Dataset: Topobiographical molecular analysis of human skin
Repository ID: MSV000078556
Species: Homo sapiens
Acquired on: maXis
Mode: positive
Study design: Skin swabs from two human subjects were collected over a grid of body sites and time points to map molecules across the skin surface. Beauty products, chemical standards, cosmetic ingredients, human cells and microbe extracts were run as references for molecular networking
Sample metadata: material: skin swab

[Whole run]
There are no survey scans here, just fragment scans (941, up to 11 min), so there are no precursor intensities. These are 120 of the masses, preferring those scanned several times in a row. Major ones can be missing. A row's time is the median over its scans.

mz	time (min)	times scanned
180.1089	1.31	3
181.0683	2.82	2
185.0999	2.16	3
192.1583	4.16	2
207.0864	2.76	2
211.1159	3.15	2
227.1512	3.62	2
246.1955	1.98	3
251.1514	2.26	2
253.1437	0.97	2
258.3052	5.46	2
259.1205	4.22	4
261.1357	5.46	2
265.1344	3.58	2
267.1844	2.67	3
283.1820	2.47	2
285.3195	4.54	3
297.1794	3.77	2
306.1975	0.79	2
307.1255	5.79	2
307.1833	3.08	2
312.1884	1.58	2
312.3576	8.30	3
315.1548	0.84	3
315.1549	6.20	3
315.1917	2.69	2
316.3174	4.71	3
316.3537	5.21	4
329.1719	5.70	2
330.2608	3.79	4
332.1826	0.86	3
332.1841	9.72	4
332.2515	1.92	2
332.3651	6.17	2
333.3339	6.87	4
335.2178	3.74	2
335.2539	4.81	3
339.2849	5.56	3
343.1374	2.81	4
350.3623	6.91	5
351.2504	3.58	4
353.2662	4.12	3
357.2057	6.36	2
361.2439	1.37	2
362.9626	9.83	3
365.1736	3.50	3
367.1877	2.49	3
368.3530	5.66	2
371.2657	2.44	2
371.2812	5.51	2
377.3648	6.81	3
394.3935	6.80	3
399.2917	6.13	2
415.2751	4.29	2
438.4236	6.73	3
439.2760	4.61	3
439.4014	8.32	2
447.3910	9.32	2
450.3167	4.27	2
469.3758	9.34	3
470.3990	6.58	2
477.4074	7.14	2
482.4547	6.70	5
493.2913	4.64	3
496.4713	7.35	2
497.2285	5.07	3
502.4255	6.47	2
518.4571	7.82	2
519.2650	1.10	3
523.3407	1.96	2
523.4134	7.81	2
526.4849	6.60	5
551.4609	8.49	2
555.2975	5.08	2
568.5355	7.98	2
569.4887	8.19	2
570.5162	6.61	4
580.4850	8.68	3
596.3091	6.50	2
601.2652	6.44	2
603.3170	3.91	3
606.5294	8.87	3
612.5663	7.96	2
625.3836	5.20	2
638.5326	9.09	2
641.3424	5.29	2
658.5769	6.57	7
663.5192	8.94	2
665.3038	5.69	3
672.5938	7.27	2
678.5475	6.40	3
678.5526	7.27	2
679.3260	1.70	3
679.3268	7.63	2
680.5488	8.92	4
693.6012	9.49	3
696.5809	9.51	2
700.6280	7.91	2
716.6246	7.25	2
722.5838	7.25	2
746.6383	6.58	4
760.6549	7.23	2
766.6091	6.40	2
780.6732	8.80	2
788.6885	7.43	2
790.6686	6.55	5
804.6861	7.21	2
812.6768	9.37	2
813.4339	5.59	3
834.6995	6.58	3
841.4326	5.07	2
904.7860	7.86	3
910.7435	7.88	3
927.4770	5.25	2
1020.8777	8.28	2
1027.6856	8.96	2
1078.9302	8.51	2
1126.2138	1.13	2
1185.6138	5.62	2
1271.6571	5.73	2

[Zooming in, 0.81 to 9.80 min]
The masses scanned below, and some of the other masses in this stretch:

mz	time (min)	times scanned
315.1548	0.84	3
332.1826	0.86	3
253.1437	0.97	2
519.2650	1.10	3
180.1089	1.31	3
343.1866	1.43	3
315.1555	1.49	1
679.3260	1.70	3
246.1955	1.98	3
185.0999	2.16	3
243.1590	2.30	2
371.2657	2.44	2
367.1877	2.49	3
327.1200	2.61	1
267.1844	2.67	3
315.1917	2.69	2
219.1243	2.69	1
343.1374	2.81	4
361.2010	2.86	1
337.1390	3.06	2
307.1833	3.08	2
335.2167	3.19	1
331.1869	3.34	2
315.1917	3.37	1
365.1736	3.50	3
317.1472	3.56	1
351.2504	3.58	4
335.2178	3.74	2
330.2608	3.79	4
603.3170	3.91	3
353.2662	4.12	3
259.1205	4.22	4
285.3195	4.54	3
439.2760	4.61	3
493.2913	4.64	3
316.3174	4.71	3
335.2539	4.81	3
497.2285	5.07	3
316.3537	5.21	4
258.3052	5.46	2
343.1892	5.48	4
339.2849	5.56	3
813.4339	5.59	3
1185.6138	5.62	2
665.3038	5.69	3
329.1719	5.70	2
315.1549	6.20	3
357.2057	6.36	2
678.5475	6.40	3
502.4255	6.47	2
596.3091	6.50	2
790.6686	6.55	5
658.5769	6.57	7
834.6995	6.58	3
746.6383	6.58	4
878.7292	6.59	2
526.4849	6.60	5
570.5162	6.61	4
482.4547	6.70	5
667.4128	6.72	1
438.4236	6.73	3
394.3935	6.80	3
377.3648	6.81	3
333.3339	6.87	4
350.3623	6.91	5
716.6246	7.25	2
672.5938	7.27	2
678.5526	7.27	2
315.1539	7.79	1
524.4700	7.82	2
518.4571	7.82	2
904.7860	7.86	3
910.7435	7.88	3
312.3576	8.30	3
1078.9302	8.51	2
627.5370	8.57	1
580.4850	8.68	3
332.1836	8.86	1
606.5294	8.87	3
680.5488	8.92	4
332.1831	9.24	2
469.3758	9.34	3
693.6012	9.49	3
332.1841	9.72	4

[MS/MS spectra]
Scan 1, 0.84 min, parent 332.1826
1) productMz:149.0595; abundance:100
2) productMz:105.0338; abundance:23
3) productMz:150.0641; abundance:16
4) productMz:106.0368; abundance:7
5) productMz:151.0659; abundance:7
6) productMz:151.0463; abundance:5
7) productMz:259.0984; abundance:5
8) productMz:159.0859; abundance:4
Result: Ion formula probably C19H26NO4+.
Peak formulas, by exact mass: 105.0338 C7H5O+; 149.0595 C9H9O2+

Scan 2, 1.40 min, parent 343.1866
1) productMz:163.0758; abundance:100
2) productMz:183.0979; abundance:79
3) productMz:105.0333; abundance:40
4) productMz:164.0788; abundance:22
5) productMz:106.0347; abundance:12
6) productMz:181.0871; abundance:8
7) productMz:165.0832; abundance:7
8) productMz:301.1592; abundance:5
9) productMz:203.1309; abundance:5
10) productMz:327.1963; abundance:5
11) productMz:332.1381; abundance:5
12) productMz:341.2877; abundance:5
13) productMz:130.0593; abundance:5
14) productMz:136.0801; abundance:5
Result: Ion formula probably C21H27O4+. This scan alone may not settle the call.
Peak formulas, by exact mass: 105.0333 C7H5O+; 163.0758 C10H11O2+

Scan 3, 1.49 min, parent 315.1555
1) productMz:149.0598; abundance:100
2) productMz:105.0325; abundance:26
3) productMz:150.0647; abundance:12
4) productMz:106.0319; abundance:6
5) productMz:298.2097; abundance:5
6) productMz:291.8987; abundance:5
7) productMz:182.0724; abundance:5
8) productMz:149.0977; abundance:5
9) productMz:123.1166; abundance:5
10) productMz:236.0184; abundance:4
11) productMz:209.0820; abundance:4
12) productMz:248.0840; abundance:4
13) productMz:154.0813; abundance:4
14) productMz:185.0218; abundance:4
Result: Ion formula probably C17H24NaO4+.
Peak formulas, by exact mass: 105.0325 C7H5O+; 123.1166 C9H15+; 149.0598 C9H9O2+; 185.0218 C9H6NaO3+; 209.0820 C11H13O4+
Structure candidates for C17H24O4 [M+Na]+, most likely first: 0.19 2-octanoyloxyethyl benzoate, CCCCCCCC(=O)OCCOC(=O)c1ccccc1; 0.05 2-(2-ethylhexanoyloxy)ethyl benzoate, CCCCC(CC)C(=O)OCCOC(=O)c1ccccc1; 0.76 none of these

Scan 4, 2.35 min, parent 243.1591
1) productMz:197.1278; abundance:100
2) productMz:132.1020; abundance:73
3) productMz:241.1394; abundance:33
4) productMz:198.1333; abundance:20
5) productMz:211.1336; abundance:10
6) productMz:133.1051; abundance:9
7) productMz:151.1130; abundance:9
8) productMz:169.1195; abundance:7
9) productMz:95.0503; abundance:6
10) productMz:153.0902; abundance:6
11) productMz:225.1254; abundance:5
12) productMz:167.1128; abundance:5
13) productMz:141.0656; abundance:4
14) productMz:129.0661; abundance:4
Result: Ion formula probably C13H23O4+. This ion alone may not settle the call. Much of the strong signal is not assigned to this ion.

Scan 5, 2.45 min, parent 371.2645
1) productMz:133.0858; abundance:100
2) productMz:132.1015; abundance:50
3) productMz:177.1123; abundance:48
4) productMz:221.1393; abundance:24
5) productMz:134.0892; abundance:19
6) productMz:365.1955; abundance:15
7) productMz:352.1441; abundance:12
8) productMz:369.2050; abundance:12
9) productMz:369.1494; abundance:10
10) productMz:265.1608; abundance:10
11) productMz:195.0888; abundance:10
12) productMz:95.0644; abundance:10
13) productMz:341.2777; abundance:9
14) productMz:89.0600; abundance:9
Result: Ion formula probably C18H35N4O4+. This ion alone may not settle the call.
Peak formulas, by exact mass: 132.1015 C6H14NO2+

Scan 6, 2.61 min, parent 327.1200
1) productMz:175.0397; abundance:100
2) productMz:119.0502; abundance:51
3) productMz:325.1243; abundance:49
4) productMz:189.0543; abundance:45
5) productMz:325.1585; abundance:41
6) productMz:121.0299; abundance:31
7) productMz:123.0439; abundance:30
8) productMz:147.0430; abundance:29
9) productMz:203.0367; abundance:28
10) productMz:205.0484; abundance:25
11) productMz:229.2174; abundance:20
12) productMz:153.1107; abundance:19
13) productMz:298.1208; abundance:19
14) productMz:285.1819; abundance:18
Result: Ion formula probably C19H19O5+. This scan alone may not settle the call.

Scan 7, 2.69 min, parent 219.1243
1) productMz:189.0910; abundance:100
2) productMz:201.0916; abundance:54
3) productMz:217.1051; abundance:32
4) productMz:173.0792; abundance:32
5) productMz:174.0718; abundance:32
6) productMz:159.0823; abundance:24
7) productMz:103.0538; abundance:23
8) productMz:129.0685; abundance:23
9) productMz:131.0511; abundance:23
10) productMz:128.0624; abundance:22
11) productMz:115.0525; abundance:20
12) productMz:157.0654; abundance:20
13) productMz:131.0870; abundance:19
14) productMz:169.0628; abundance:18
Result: Ion formula probably C10H19O5+. This scan alone may not settle the call.

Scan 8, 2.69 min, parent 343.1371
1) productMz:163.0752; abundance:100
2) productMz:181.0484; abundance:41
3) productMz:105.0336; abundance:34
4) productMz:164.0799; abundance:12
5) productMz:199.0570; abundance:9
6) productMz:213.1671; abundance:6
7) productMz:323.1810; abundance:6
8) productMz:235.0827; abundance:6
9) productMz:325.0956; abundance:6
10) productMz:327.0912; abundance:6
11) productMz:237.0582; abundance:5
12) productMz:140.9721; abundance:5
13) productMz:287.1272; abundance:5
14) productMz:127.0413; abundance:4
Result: Ion formula probably C17H19N4O4+. This scan alone may not settle the call.
Peak formulas, by exact mass: 105.0336 C7H5O+; 163.0752 C10H11O2+; 237.0582 C9H9N4O4+

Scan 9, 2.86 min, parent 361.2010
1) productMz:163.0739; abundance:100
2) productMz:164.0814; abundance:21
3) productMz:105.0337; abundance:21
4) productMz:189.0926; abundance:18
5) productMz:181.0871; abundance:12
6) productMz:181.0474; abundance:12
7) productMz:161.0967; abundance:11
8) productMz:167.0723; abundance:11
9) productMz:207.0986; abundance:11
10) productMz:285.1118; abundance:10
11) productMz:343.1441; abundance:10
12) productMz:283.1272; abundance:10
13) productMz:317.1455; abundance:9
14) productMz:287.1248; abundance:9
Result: Ion formula probably C21H29O5+.
Peak formulas, by exact mass: 105.0337 C7H5O+; 161.0967 C11H13O+; 163.0739 C10H11O2+; 181.0474 C9H9O4+; 181.0871 C10H13O3+; 207.0986 C12H15O3+; 287.1248 C17H19O4+

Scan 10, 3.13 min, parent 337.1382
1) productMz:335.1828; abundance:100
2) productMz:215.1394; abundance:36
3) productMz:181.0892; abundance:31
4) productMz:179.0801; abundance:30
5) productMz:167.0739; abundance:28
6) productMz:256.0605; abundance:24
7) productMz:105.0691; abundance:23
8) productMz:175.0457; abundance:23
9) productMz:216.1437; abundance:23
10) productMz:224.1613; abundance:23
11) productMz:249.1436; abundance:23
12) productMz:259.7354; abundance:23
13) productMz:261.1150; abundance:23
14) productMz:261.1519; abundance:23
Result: Ion formula probably C19H22NaO4+. This ion alone may not settle the call.

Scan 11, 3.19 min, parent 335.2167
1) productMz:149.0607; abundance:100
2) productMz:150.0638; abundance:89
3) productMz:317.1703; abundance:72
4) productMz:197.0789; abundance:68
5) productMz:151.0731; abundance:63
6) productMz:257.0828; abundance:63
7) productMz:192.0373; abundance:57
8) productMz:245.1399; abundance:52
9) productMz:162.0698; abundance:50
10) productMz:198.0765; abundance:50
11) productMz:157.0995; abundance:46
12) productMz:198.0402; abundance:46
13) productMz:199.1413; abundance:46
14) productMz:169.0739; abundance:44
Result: Ion formula probably C18H32NaO4+. This ion alone may not settle the call.

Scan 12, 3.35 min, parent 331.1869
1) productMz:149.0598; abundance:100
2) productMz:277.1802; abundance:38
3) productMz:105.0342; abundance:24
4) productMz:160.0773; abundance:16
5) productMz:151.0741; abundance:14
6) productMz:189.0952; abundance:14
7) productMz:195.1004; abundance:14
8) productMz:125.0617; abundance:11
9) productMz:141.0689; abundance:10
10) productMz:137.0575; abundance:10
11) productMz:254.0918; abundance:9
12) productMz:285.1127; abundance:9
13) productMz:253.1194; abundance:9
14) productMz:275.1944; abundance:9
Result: Ion formula probably C20H27O4+. This scan alone may not settle the call.
Peak formulas, by exact mass: 105.0342 C7H5O+; 137.0575 C8H9O2+; 141.0689 C11H9+; 149.0598 C9H9O2+; 151.0741 C9H11O2+; 195.1004 C11H15O3+; 253.1194 C17H17O2+; 277.1802 C17H25O3+

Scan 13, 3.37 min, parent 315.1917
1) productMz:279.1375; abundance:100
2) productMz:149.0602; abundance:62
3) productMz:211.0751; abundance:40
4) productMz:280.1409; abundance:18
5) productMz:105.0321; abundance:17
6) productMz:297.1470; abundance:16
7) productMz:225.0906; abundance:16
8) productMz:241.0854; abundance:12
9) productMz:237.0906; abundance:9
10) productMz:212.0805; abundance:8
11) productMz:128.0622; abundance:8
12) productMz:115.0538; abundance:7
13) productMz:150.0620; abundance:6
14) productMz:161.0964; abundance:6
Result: Reads as calcium adduct ion (CaC12H32N2O3Na+).

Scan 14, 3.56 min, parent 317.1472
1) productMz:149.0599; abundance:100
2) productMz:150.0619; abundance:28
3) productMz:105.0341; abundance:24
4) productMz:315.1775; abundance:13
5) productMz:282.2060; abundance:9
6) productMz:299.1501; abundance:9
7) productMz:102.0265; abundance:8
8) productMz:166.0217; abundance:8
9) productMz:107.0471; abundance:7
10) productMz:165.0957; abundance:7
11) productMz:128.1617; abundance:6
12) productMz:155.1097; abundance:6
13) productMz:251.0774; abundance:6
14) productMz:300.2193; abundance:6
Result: C17H21N2O4+; most likely C17H20N2O4 as [M+H]+. No structure assigned. This scan alone may not settle the call.
Peak formulas, by exact mass: 105.0341 C7H5O+; 107.0471 C7H7O+; 149.0599 C9H9O2+; 251.0774 C15H11N2O2+

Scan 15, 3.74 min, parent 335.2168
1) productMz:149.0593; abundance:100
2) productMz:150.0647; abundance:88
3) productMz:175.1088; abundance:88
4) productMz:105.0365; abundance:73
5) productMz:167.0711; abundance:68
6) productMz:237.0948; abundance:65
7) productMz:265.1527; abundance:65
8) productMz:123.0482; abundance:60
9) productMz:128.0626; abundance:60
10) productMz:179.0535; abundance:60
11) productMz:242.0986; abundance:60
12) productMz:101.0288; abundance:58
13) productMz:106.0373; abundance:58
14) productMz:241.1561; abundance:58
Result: Ion formula probably C18H32NaO4+. This ion alone may not settle the call.
Peak formulas, by exact mass: 149.0593 C9H9O2+; 167.0711 C9H11O3+

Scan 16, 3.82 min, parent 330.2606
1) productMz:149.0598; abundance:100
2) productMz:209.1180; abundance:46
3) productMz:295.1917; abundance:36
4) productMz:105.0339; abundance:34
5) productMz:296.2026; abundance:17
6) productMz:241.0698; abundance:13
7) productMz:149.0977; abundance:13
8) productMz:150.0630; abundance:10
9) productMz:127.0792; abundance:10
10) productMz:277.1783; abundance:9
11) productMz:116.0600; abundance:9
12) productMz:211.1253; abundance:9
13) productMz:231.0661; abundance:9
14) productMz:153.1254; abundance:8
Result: Ion formula probably C18H36NO4+. This scan alone may not settle the call. Much of the strong signal is not assigned to this ion.

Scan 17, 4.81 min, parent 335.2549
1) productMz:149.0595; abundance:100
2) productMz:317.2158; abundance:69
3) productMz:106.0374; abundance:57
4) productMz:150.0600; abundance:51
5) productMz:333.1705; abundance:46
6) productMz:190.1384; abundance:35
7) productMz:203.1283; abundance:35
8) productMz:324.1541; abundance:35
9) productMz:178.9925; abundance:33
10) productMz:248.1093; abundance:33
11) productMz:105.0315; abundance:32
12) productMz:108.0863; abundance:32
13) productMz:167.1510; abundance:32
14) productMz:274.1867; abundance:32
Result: Ion formula probably C19H36NaO3+. This ion alone may not settle the call.

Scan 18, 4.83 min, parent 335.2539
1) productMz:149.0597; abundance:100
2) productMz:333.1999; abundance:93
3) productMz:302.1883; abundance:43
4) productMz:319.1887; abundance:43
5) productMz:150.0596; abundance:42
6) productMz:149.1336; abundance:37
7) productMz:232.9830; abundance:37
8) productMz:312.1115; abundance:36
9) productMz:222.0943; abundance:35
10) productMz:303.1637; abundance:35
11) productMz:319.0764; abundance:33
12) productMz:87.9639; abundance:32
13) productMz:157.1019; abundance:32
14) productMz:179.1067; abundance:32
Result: Ion formula probably C19H36NaO3+. This ion alone may not settle the call.

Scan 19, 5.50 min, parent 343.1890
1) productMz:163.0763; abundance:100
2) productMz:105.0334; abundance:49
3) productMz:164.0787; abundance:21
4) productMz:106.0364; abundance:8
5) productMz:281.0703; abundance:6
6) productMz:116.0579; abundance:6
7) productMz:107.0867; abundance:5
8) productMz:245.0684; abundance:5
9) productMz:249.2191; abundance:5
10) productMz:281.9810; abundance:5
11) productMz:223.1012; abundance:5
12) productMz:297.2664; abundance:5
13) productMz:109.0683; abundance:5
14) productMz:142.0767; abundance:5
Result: Ion formula probably C21H27O4+. This scan alone may not settle the call.
Peak formulas, by exact mass: 105.0334 C7H5O+; 107.0867 C8H11+; 163.0763 C10H11O2+

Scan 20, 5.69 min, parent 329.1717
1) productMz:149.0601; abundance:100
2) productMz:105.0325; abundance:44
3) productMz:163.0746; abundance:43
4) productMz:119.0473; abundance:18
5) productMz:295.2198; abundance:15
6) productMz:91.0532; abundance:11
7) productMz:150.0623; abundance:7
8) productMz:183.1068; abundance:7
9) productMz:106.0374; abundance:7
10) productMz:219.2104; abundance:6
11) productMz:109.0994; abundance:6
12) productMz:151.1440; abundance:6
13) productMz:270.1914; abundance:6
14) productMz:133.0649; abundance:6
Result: Ion formula probably C20H25O4+.
Peak formulas, by exact mass: 91.0532 C7H7+; 105.0325 C7H5O+; 109.0994 C8H13+; 119.0473 C8H7O+; 133.0649 C9H9O+; 149.0601 C9H9O2+; 163.0746 C10H11O2+

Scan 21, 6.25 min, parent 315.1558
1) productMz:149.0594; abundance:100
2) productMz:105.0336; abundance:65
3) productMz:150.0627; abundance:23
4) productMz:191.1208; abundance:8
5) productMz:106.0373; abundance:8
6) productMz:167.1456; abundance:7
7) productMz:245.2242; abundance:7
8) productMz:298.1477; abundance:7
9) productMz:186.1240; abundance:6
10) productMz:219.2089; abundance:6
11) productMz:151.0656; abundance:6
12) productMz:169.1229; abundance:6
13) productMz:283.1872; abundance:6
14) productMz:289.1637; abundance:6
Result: Ion formula probably C19H23O4+. This scan alone may not settle the call.
Peak formulas, by exact mass: 105.0336 C7H5O+; 149.0594 C9H9O2+; 169.1229 C10H17O2+

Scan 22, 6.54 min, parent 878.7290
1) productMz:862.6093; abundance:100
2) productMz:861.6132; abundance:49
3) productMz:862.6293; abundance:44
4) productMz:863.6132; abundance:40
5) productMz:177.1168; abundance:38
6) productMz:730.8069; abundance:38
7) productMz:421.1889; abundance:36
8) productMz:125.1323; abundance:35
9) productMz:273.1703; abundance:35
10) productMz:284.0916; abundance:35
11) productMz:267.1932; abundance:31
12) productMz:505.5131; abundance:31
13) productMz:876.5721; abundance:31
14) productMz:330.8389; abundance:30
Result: Ion formula probably C56H96NO6+. This scan alone may not settle the call.

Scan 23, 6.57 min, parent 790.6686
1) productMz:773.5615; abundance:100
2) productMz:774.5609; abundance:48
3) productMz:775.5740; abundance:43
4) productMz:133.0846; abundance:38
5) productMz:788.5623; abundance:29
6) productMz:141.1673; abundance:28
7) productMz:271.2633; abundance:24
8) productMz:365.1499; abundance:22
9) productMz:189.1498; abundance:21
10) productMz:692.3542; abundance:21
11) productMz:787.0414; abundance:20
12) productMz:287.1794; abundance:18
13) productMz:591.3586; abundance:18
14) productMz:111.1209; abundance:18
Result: Ion formula probably C45H93NO7P+.

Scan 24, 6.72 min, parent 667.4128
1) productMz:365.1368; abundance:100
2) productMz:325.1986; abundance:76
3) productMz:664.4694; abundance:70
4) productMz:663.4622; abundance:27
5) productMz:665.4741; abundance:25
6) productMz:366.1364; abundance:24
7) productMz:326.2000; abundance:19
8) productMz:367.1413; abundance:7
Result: Ion formula probably C38H60NaO8+. This ion alone may not settle the call.

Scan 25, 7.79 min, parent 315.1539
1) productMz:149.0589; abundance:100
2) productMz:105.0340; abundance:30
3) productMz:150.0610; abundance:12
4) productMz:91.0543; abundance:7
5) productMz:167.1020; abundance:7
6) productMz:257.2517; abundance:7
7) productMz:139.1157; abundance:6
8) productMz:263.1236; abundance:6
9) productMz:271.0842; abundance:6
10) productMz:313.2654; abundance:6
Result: Ion formula probably C17H24NaO4+.
Peak formulas, by exact mass: 91.0543 C7H7+; 105.0340 C7H5O+; 149.0589 C9H9O2+; 167.1020 C8H16NaO2+
Structure candidates for C17H24O4 [M+Na]+, most likely first: 0.19 2-octanoyloxyethyl benzoate, CCCCCCCC(=O)OCCOC(=O)c1ccccc1; 0.05 2-(2-ethylhexanoyloxy)ethyl benzoate, CCCCC(CC)C(=O)OCCOC(=O)c1ccccc1; 0.76 none of these

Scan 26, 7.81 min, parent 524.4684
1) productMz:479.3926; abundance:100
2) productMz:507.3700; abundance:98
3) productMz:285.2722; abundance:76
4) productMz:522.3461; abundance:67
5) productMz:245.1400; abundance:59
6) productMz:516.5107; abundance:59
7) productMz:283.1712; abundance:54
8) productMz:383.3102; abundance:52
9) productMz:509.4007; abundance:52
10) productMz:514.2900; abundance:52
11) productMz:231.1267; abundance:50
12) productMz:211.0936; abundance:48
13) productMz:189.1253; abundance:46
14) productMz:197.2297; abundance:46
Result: Ion formula probably C32H62NO4+.

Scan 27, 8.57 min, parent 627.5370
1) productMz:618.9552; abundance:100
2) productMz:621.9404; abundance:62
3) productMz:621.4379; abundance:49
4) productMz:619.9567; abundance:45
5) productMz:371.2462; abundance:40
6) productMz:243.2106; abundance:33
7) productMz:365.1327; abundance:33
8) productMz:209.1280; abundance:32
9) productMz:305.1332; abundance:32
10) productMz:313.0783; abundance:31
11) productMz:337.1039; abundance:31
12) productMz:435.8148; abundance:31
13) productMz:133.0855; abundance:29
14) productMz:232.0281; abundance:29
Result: Ion formula probably C41H71O4+.

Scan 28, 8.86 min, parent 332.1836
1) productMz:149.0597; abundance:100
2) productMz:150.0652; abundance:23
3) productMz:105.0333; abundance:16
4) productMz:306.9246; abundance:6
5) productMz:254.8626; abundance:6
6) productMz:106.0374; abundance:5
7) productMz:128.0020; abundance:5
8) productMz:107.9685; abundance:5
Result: Ion formula probably C19H26NO4+. This scan alone may not settle the call.
Peak formulas, by exact mass: 105.0333 C7H5O+; 149.0597 C9H9O2+

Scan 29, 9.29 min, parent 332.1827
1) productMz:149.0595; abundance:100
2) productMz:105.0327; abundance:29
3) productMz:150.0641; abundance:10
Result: Ion formula probably C19H26NO4+. This scan alone may not settle the call.
Peak formulas, by exact mass: 105.0327 C7H5O+; 149.0595 C9H9O2+

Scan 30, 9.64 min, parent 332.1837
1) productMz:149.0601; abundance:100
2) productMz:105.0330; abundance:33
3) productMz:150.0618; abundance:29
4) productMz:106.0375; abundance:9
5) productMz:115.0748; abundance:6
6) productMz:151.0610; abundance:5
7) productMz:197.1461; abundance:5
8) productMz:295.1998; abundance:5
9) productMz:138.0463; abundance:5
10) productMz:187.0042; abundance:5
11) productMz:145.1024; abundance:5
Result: Ion formula probably C19H26NO4+. Likely class: Benzene and substituted derivatives.
Peak formulas, by exact mass: 105.0330 C7H5O+; 115.0748 C6H11O2+; 149.0601 C9H9O2+

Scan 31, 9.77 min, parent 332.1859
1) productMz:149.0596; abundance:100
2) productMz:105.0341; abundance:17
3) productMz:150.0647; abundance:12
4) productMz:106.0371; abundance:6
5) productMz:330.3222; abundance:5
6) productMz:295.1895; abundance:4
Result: Ion formula probably C19H26NO4+. This scan alone may not settle the call.
Peak formulas, by exact mass: 105.0341 C7H5O+; 149.0596 C9H9O2+

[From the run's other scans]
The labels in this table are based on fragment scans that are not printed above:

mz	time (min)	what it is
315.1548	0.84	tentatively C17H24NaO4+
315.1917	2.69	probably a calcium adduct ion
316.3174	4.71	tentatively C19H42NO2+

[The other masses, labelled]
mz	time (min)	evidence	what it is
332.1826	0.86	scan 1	tentatively C19H26NO4+
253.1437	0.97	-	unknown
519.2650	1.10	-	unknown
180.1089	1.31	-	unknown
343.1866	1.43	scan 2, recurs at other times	tentatively C21H27O4+ (perhaps background, or a peak's tail)
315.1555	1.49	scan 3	tentatively C17H24NaO4+
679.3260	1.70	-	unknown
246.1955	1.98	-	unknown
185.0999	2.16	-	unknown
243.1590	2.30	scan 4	tentatively C13H23O4+ (the spectrum may be mixed)
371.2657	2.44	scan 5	tentatively C18H35N4O4+
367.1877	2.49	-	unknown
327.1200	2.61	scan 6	tentatively C19H19O5+
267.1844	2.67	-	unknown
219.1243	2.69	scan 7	tentatively C10H19O5+
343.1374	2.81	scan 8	tentatively C17H19N4O4+
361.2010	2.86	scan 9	tentatively C21H29O5+
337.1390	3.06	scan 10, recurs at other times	tentatively C19H22NaO4+ (perhaps background, or a peak's tail)
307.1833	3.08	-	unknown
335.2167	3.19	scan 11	tentatively C18H32NaO4+
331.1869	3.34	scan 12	tentatively C20H27O4+
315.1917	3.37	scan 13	probably a calcium adduct ion
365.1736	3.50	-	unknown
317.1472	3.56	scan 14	probably C17H20N2O4 [M+H]+
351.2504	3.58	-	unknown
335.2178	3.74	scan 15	tentatively C18H32NaO4+
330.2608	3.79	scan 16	tentatively C18H36NO4+ (the spectrum may be mixed)
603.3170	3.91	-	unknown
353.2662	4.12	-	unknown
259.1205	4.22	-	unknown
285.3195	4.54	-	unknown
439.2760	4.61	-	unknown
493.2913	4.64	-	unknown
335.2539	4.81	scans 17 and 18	tentatively C19H36NaO3+
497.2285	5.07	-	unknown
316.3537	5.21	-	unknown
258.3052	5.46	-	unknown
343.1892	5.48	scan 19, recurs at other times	tentatively C21H27O4+ (perhaps background, or a peak's tail)
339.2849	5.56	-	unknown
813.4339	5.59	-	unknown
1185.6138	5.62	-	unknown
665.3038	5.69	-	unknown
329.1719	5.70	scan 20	tentatively C20H25O4+
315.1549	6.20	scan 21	tentatively C19H23O4+
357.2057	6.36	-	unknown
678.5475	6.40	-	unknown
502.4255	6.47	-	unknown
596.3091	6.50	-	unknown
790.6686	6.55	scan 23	tentatively C45H93NO7P+
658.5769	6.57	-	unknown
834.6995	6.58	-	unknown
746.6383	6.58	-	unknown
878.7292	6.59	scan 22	tentatively C56H96NO6+
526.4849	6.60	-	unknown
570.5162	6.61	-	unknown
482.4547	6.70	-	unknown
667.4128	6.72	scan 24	tentatively C38H60NaO8+
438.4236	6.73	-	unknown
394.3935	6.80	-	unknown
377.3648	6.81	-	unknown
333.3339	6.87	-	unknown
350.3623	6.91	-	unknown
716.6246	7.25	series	probably an ethoxylated polymer, in a series with steps of C2H4O
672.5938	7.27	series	probably an ethoxylated polymer, in a series with steps of C2H4O
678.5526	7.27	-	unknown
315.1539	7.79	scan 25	tentatively C17H24NaO4+
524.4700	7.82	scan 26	tentatively C32H62NO4+
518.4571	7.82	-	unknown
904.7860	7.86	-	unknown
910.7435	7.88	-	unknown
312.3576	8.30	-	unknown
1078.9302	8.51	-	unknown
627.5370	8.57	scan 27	tentatively C41H71O4+
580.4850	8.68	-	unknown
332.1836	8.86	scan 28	tentatively C19H26NO4+
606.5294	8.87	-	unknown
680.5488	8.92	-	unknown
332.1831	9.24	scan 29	tentatively C19H26NO4+
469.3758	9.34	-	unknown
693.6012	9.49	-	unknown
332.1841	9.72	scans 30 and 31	tentatively C19H26NO4+